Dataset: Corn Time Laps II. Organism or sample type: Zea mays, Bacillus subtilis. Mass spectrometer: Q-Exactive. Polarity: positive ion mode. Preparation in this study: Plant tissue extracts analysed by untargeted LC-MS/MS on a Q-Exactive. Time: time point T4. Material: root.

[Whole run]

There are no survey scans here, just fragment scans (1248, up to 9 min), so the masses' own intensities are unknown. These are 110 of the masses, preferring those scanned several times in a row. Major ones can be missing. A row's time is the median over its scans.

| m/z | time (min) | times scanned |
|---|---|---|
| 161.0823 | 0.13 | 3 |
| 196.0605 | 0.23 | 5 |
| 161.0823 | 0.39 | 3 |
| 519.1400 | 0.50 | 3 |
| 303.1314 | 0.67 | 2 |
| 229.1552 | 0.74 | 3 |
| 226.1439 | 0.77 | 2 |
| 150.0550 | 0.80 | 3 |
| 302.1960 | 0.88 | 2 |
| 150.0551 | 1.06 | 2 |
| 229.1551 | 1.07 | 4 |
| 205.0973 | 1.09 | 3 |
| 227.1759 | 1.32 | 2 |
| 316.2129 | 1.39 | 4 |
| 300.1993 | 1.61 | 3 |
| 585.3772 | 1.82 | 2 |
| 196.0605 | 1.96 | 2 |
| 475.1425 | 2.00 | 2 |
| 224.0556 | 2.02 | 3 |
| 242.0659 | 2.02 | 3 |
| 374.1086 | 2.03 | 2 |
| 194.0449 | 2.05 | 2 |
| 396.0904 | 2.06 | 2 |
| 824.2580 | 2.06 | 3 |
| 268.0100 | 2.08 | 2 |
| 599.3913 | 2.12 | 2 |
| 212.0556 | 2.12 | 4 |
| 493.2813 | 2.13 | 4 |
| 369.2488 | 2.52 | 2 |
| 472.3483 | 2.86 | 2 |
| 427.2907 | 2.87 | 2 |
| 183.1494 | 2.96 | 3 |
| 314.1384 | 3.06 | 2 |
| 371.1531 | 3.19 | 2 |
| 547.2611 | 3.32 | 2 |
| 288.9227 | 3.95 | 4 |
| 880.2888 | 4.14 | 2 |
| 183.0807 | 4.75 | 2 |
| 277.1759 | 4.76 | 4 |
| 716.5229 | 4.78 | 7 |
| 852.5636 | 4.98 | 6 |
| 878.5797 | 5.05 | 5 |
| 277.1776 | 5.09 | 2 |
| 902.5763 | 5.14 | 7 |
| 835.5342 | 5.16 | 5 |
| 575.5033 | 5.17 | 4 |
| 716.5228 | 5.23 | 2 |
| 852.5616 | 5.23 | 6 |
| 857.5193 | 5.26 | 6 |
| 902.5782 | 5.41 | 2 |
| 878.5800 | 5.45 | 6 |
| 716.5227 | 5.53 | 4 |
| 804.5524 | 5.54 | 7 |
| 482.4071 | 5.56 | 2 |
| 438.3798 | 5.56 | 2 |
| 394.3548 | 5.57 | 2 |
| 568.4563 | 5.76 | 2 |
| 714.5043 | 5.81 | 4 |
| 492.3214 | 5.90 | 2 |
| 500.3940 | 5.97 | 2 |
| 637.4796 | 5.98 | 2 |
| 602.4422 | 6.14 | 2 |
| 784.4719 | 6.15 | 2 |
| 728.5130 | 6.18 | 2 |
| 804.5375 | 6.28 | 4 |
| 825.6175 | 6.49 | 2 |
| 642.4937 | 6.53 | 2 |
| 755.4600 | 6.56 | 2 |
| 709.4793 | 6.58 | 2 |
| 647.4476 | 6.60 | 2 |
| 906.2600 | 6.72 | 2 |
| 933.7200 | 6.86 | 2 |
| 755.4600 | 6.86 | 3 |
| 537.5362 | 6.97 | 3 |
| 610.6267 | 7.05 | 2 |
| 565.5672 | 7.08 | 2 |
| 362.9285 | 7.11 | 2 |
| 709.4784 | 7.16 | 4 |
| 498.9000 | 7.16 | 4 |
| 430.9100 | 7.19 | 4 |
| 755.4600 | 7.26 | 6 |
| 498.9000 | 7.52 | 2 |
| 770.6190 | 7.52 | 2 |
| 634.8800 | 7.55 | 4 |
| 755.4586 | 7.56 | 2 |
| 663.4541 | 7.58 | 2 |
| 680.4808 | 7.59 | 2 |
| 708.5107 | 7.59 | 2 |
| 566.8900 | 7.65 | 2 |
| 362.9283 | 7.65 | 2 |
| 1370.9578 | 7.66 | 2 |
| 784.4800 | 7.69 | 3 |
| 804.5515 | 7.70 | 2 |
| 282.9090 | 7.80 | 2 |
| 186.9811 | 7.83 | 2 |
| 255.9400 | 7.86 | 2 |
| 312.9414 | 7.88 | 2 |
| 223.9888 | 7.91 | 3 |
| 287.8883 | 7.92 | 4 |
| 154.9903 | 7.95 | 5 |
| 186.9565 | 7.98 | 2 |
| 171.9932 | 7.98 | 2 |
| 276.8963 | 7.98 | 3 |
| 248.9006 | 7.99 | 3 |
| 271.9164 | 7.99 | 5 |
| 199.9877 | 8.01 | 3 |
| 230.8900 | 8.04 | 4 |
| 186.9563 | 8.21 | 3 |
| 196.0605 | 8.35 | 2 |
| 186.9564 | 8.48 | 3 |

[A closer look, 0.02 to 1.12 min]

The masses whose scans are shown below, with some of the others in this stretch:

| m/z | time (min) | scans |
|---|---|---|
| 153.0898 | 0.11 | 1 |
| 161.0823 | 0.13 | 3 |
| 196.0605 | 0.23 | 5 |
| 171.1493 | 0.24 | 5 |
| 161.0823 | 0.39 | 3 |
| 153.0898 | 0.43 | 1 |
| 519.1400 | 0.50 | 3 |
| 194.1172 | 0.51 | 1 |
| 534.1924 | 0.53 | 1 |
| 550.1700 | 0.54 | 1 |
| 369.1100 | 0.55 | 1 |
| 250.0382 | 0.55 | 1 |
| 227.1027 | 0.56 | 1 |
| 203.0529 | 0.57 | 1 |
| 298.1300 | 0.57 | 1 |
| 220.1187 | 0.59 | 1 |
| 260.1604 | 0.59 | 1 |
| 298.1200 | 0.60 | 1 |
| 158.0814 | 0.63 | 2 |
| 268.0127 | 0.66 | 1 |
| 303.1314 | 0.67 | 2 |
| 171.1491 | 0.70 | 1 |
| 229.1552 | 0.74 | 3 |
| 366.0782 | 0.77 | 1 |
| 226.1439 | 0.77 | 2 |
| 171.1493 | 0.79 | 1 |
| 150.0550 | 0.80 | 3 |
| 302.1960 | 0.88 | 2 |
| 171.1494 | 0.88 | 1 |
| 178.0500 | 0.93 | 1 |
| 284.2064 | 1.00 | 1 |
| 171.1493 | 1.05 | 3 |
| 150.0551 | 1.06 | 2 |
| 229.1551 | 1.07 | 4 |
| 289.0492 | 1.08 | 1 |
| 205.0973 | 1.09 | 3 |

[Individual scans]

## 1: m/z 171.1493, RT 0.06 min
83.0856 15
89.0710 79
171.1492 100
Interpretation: C9H19N2O+; most likely C9H18N2O as [M+H]+. No structure assigned.
Possible structures for C9H18N2O [M+H]+ (probability): 0.25 3-Cyclohexyl-1,1-dimethylurea, CN(C)C(=O)NC1CCCCC1; 0.05 1-Cyclohexyl-3-ethylurea, CCNC(=O)NC1CCCCC1; 0.70 none of these
Annotated peaks: 171.1492 = C9H19N2O+ (precursor); 89.0710 = C3H9N2O+ (loss of C6H10); 83.0856 = C6H11+ (loss of C3H8N2O)

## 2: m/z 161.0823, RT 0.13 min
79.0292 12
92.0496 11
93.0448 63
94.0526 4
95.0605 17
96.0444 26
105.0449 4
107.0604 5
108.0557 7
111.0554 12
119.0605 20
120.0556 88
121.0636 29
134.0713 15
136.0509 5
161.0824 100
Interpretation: Composition C8H9N4+; not identified further.
Annotated peaks: 161.0824 = C8H9N4+ (precursor); 134.0713 = C7H8N3+ (loss of HCN); 121.0636 = C6H7N3+•; 120.0556 = C6H6N3+ (loss of C2H3N); 119.0605 = C7H7N2+ (loss of CH2N2); 108.0557 = C5H6N3+ (loss of C3H3N); 107.0604 = C6H7N2+ (loss of C2H2N2); 105.0449 = C6H5N2+ (loss of C2H4N2); 95.0605 = C5H7N2+ (loss of C3H2N2); 93.0448 = C5H5N2+ (loss of C3H4N2); 92.0496 = C6H6N+ (loss of C2H3N3); 79.0292 = C4H3N2+ (loss of C4H6N2)

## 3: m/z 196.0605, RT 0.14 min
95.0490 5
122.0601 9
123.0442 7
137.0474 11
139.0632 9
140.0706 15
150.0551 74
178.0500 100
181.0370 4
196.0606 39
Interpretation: C9H10NO4+; most likely C9H9NO4 as [M+H]+. No structure assigned.
Possible structures for C9H9NO4 [M+H]+ (probability): 0.55 2-Hydroxy-7-methoxy-2H-1,4-benzoxazin-3(4H)-one, COc1ccc2c(c1)OC(O)C(=O)N2; 0.45 none of these
Annotated peaks: 196.0606 = C9H10NO4+ (precursor); 178.0500 = C9H8NO3+ (loss of H2O); 150.0551 = C8H8NO2+ (loss of CH2O2); 140.0706 = C7H10NO2+ (loss of C2O2); 137.0474 = C7H7NO2+•; 123.0442 = C7H7O2+ (loss of C2H3NO2); 122.0601 = C7H8NO+ (loss of C2H2O3); 95.0490 = C6H7O+

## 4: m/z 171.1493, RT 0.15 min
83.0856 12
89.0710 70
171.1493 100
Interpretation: C9H19N2O+; most likely C9H18N2O as [M+H]+. No structure assigned.
Annotated peaks: 171.1493 = C9H19N2O+ (precursor); 89.0710 = C3H9N2O+ (loss of C6H10); 83.0856 = C6H11+ (loss of C3H8N2O)

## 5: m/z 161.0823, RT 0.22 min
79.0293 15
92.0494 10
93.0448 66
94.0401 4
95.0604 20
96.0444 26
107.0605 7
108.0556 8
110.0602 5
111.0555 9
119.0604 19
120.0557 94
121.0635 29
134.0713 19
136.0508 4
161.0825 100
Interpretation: Composition C8H9N4+; not identified further.
Annotated peaks: 161.0825 = C8H9N4+ (precursor); 134.0713 = C7H8N3+ (loss of HCN); 121.0635 = C6H7N3+•; 120.0557 = C6H6N3+ (loss of C2H3N); 119.0604 = C7H7N2+ (loss of CH2N2); 108.0556 = C5H6N3+ (loss of C3H3N); 107.0605 = C6H7N2+ (loss of C2H2N2); 95.0604 = C5H7N2+ (loss of C3H2N2); 94.0401 = C4H4N3+ (loss of C4H5N); 93.0448 = C5H5N2+ (loss of C3H4N2); 92.0494 = C6H6N+ (loss of C2H3N3); 79.0293 = C4H3N2+ (loss of C4H6N2)

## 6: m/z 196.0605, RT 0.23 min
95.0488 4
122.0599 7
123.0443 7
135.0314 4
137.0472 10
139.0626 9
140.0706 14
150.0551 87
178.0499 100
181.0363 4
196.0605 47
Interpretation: C9H10NO4+; most likely C9H9NO4 as [M+H]+. No structure assigned.
Possible structures for C9H9NO4 [M+H]+ (probability): 0.55 2-Hydroxy-7-methoxy-2H-1,4-benzoxazin-3(4H)-one, COc1ccc2c(c1)OC(O)C(=O)N2; 0.45 none of these
Annotated peaks: 196.0605 = C9H10NO4+ (precursor); 178.0499 = C9H8NO3+ (loss of H2O); 150.0551 = C8H8NO2+ (loss of CH2O2); 140.0706 = C7H10NO2+ (loss of C2O2); 123.0443 = C7H7O2+ (loss of C2H3NO2); 122.0599 = C7H8NO+ (loss of C2H2O3); 95.0488 = C6H7O+

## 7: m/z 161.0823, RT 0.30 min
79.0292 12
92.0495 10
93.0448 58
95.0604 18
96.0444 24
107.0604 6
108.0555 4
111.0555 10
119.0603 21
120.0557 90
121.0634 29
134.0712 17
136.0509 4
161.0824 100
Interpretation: Composition C8H9N4+; not identified further.
Annotated peaks: 161.0824 = C8H9N4+ (precursor); 134.0712 = C7H8N3+ (loss of HCN); 121.0634 = C6H7N3+•; 120.0557 = C6H6N3+ (loss of C2H3N); 119.0603 = C7H7N2+ (loss of CH2N2); 108.0555 = C5H6N3+ (loss of C3H3N); 107.0604 = C6H7N2+ (loss of C2H2N2); 95.0604 = C5H7N2+ (loss of C3H2N2); 93.0448 = C5H5N2+ (loss of C3H4N2); 92.0495 = C6H6N+ (loss of C2H3N3); 79.0292 = C4H3N2+ (loss of C4H6N2)

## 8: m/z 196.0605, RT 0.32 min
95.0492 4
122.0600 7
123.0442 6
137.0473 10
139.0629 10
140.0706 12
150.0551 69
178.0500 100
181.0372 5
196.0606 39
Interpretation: C9H10NO4+; most likely C9H9NO4 as [M+H]+. No structure assigned.
Possible structures for C9H9NO4 [M+H]+ (probability): 0.55 2-Hydroxy-7-methoxy-2H-1,4-benzoxazin-3(4H)-one, COc1ccc2c(c1)OC(O)C(=O)N2; 0.45 none of these
Annotated peaks: 196.0606 = C9H10NO4+ (precursor); 178.0500 = C9H8NO3+ (loss of H2O); 150.0551 = C8H8NO2+ (loss of CH2O2); 140.0706 = C7H10NO2+ (loss of C2O2); 139.0629 = C7H9NO2+•; 137.0473 = C7H7NO2+•; 123.0442 = C7H7O2+ (loss of C2H3NO2); 122.0600 = C7H8NO+ (loss of C2H2O3); 95.0492 = C6H7O+

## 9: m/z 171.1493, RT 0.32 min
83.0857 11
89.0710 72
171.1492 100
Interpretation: C9H19N2O+; most likely C9H18N2O as [M+H]+. No structure assigned.
Annotated peaks: 171.1492 = C9H19N2O+ (precursor); 89.0710 = C3H9N2O+ (loss of C6H10); 83.0857 = C6H11+ (loss of C3H8N2O)

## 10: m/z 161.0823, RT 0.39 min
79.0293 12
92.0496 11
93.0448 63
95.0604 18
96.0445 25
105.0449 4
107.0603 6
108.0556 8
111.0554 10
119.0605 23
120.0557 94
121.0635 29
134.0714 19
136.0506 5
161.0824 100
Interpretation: Composition C8H9N4+; not identified further.
Annotated peaks: 161.0824 = C8H9N4+ (precursor); 134.0714 = C7H8N3+ (loss of HCN); 121.0635 = C6H7N3+•; 120.0557 = C6H6N3+ (loss of C2H3N); 119.0605 = C7H7N2+ (loss of CH2N2); 108.0556 = C5H6N3+ (loss of C3H3N); 107.0603 = C6H7N2+ (loss of C2H2N2); 105.0449 = C6H5N2+ (loss of C2H4N2); 95.0604 = C5H7N2+ (loss of C3H2N2); 93.0448 = C5H5N2+ (loss of C3H4N2); 92.0496 = C6H6N+ (loss of C2H3N3); 79.0293 = C4H3N2+ (loss of C4H6N2)

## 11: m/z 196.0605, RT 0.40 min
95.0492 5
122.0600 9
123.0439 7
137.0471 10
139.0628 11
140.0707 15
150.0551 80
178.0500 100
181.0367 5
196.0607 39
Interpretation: C9H10NO4+; most likely C9H9NO4 as [M+H]+. No structure assigned.
Possible structures for C9H9NO4 [M+H]+ (probability): 0.55 2-Hydroxy-7-methoxy-2H-1,4-benzoxazin-3(4H)-one, COc1ccc2c(c1)OC(O)C(=O)N2; 0.45 none of these
Annotated peaks: 196.0607 = C9H10NO4+ (precursor); 178.0500 = C9H8NO3+ (loss of H2O); 150.0551 = C8H8NO2+ (loss of CH2O2); 140.0707 = C7H10NO2+ (loss of C2O2); 139.0628 = C7H9NO2+•; 123.0439 = C7H7O2+ (loss of C2H3NO2); 122.0600 = C7H8NO+ (loss of C2H2O3); 95.0492 = C6H7O+

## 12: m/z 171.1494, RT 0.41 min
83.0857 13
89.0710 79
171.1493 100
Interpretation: C9H19N2O+; most likely C9H18N2O as [M+H]+. No structure assigned.
Annotated peaks: 171.1493 = C9H19N2O+ (precursor); 89.0710 = C3H9N2O+ (loss of C6H10); 83.0857 = C6H11+ (loss of C3H8N2O)

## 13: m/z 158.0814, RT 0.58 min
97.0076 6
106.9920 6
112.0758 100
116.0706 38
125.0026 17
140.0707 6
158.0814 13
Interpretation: Composition C7H12NO3+; not identified further.
Annotated peaks: 158.0814 = C7H12NO3+ (precursor); 140.0707 = C7H10NO2+ (loss of H2O); 116.0706 = C5H10NO2+ (loss of C2H2O); 112.0758 = C6H10NO+ (loss of CH2O2)

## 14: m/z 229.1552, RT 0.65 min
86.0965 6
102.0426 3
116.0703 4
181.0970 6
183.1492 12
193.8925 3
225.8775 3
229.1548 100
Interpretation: C11H21N2O3+; most likely C11H20N2O3 as [M+H]+. No structure assigned. Class: Carboxylic acids and derivatives.
Possible structures for C11H20N2O3 [M+H]+ (probability): 0.05 CC(C)CC(NC(=O)CCN1CC1)C(=O)O (in silico); 0.05 CC(NC(C)C(=O)NC1CCCC1)C(=O)O; 0.04 5S-hydroxynorvaline-S-Ile, CCC(C)C1NC(=O)C(CCCO)NC1=O; 0.86 none of these
Annotated peaks: 229.1548 = C11H21N2O3+ (precursor); 183.1492 = C10H19N2O+ (loss of CH2O2); 181.0970 = C9H13N2O2+; 116.0703 = C5H10NO2+; 86.0965 = C5H12N+

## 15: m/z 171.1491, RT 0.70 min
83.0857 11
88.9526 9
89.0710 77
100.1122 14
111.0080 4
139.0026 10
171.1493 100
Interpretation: C9H19N2O+; most likely C9H18N2O as [M+H]+. No structure assigned.
Possible structures for C9H18N2O [M+H]+ (probability): 0.04 2-amino-N-cyclohexylpropanamide, CC(N)C(=O)NC1CCCCC1; 0.04 2-(methylamino)-N-(1-methylcyclopentyl)acetamide, CNCC(=O)NC1(C)CCCC1; 0.04 1-Cyclohexyl-3-ethylurea, CCNC(=O)NC1CCCCC1; 0.88 none of these
Annotated peaks: 171.1493 = C9H19N2O+ (precursor); 100.1122 = C6H14N+ (loss of C3H5NO); 89.0710 = C3H9N2O+ (loss of C6H10); 83.0857 = C6H11+ (loss of C3H8N2O)

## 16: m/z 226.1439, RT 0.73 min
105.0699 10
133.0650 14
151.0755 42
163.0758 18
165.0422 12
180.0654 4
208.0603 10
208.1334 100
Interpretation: C12H20NO3+; most likely C12H19NO3 as [M+H]+. No structure assigned.
Annotated peaks: 208.1334 = C12H18NO2+ (loss of H2O); 163.0758 = C10H11O2+; 151.0755 = C9H11O2+ (loss of C3H9NO); 133.0650 = C9H9O+; 105.0699 = C8H9+

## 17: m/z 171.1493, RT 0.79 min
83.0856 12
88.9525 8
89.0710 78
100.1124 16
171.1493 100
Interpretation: C9H19N2O+; most likely C9H18N2O as [M+H]+. No structure assigned.
Possible structures for C9H18N2O [M+H]+ (probability): 0.04 2-amino-N-cyclohexylpropanamide, CC(N)C(=O)NC1CCCCC1; 0.04 2-(methylamino)-N-(1-methylcyclopentyl)acetamide, CNCC(=O)NC1(C)CCCC1; 0.04 1-Cyclohexyl-3-ethylurea, CCNC(=O)NC1CCCCC1; 0.88 none of these
Annotated peaks: 171.1493 = C9H19N2O+ (precursor); 100.1124 = C6H14N+ (loss of C3H5NO); 89.0710 = C3H9N2O+ (loss of C6H10); 83.0856 = C6H11+ (loss of C3H8N2O)

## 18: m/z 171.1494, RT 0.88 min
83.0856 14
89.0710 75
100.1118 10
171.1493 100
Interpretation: C9H19N2O+; most likely C9H18N2O as [M+H]+. No structure assigned.
Possible structures for C9H18N2O [M+H]+ (probability): 0.04 2-amino-N-cyclohexylpropanamide, CC(N)C(=O)NC1CCCCC1; 0.04 2-(methylamino)-N-(1-methylcyclopentyl)acetamide, CNCC(=O)NC1(C)CCCC1; 0.04 1-Cyclohexyl-3-ethylurea, CCNC(=O)NC1CCCCC1; 0.88 none of these
Annotated peaks: 171.1493 = C9H19N2O+ (precursor); 100.1118 = C6H14N+ (loss of C3H5NO); 89.0710 = C3H9N2O+ (loss of C6H10); 83.0856 = C6H11+ (loss of C3H8N2O)

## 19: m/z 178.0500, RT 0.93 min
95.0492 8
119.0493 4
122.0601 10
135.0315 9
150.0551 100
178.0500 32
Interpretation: C9H8NO3+; most likely C9H7NO3 as [M+H]+. No structure assigned.
Possible structures for C9H7NO3 [M+H]+ (probability): 0.18 5-Methoxyisatin, COc1ccc2c(c1)C(=O)C(=O)N2; 0.82 none of these
Annotated peaks: 178.0500 = C9H8NO3+ (precursor); 150.0551 = C8H8NO2+ (loss of CO); 122.0601 = C7H8NO+ (loss of C2O2); 119.0493 = C8H7O+ (loss of CHNO2); 95.0492 = C6H7O+ (loss of C3HNO2)

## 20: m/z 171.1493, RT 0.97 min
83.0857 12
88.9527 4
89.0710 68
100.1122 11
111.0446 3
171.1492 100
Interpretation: C9H19N2O+; most likely C9H18N2O as [M+H]+. No structure assigned.
Possible structures for C9H18N2O [M+H]+ (probability): 0.04 2-amino-N-cyclohexylpropanamide, CC(N)C(=O)NC1CCCCC1; 0.04 2-(methylamino)-N-(1-methylcyclopentyl)acetamide, CNCC(=O)NC1(C)CCCC1; 0.04 1-Cyclohexyl-3-ethylurea, CCNC(=O)NC1CCCCC1; 0.88 none of these
Annotated peaks: 171.1492 = C9H19N2O+ (precursor); 100.1122 = C6H14N+ (loss of C3H5NO); 89.0710 = C3H9N2O+ (loss of C6H10); 83.0857 = C6H11+ (loss of C3H8N2O)

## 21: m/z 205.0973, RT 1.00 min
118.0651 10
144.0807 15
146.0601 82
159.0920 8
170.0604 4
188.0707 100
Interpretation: [M+H]+ of Tryptophan (C11H12N2O2); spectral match. NC(Cc1c[nH]c2ccccc12)C(=O)O Could also be O=C(O)CNCc1c[nH]c2ccccc12. Compound class: Organoheterocyclic compounds > Indoles and derivatives.
Annotated peaks: 188.0707 = C11H10NO2+ (loss of NH3); 170.0604 = C11H8NO+ (loss of H2O + NH3); 159.0920 = C10H11N2+ (loss of CH2O2); 146.0601 = C9H8NO+ (loss of C2H5NO); 144.0807 = C10H10N+ (loss of CH3NO2); 118.0651 = C8H8N+ (loss of C3H5NO2)

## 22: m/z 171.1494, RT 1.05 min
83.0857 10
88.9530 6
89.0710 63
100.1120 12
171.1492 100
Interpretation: C9H19N2O+; most likely C9H18N2O as [M+H]+. No structure assigned.
Possible structures for C9H18N2O [M+H]+ (probability): 0.04 2-amino-N-cyclohexylpropanamide, CC(N)C(=O)NC1CCCCC1; 0.04 2-(methylamino)-N-(1-methylcyclopentyl)acetamide, CNCC(=O)NC1(C)CCCC1; 0.04 1-Cyclohexyl-3-ethylurea, CCNC(=O)NC1CCCCC1; 0.88 none of these
Annotated peaks: 171.1492 = C9H19N2O+ (precursor); 100.1120 = C6H14N+ (loss of C3H5NO); 89.0710 = C3H9N2O+ (loss of C6H10); 83.0857 = C6H11+ (loss of C3H8N2O)

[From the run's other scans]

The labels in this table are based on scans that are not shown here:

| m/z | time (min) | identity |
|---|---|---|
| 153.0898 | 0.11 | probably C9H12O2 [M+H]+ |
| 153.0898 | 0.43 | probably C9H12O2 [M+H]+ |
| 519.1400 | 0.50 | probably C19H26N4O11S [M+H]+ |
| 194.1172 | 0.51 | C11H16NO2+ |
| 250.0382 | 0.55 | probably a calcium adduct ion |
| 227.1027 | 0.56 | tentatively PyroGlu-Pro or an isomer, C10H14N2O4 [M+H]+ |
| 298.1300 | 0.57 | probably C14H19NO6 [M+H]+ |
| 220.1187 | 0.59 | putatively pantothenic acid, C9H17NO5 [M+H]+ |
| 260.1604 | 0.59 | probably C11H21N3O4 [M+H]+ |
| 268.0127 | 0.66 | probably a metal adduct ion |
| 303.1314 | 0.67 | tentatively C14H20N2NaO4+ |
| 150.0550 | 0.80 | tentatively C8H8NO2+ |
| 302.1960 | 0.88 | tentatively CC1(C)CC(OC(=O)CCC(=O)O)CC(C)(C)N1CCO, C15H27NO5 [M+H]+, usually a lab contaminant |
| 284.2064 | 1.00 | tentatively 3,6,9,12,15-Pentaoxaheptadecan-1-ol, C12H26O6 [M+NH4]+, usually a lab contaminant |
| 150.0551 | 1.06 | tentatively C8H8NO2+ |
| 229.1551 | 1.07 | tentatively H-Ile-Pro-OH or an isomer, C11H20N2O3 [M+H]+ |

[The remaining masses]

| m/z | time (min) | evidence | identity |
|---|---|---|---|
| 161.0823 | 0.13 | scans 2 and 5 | C8H9N4+ |
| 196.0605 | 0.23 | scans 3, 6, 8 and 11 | probably C9H9NO4 [M+H]+ |
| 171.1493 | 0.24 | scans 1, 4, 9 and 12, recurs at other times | probably C9H18N2O [M+H]+ (perhaps background, or a peak's tail) |
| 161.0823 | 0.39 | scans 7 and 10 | C8H9N4+ |
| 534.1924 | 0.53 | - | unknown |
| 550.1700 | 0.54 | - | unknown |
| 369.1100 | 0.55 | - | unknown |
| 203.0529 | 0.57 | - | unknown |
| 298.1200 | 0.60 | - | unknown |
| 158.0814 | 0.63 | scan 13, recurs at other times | C7H12NO3+ (perhaps background, or a peak's tail) |
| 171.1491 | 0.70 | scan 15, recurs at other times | probably C9H18N2O [M+H]+ (perhaps background, or a peak's tail) |
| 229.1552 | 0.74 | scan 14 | probably C11H20N2O3 [M+H]+ |
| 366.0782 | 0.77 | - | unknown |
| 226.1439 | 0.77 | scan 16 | probably C12H19NO3 [M+H]+ |
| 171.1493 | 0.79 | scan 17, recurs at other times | probably C9H18N2O [M+H]+ (perhaps background, or a peak's tail) |
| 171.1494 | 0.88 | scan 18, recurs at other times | probably C9H18N2O [M+H]+ (perhaps background, or a peak's tail) |
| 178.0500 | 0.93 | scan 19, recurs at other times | probably C9H7NO3 [M+H]+ (perhaps background, or a peak's tail) |
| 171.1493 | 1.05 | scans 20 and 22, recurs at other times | probably C9H18N2O [M+H]+ (perhaps background, or a peak's tail) |
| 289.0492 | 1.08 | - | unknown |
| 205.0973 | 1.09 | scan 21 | putatively Tryptophan or an isomer, C11H12N2O2 [M+H]+ |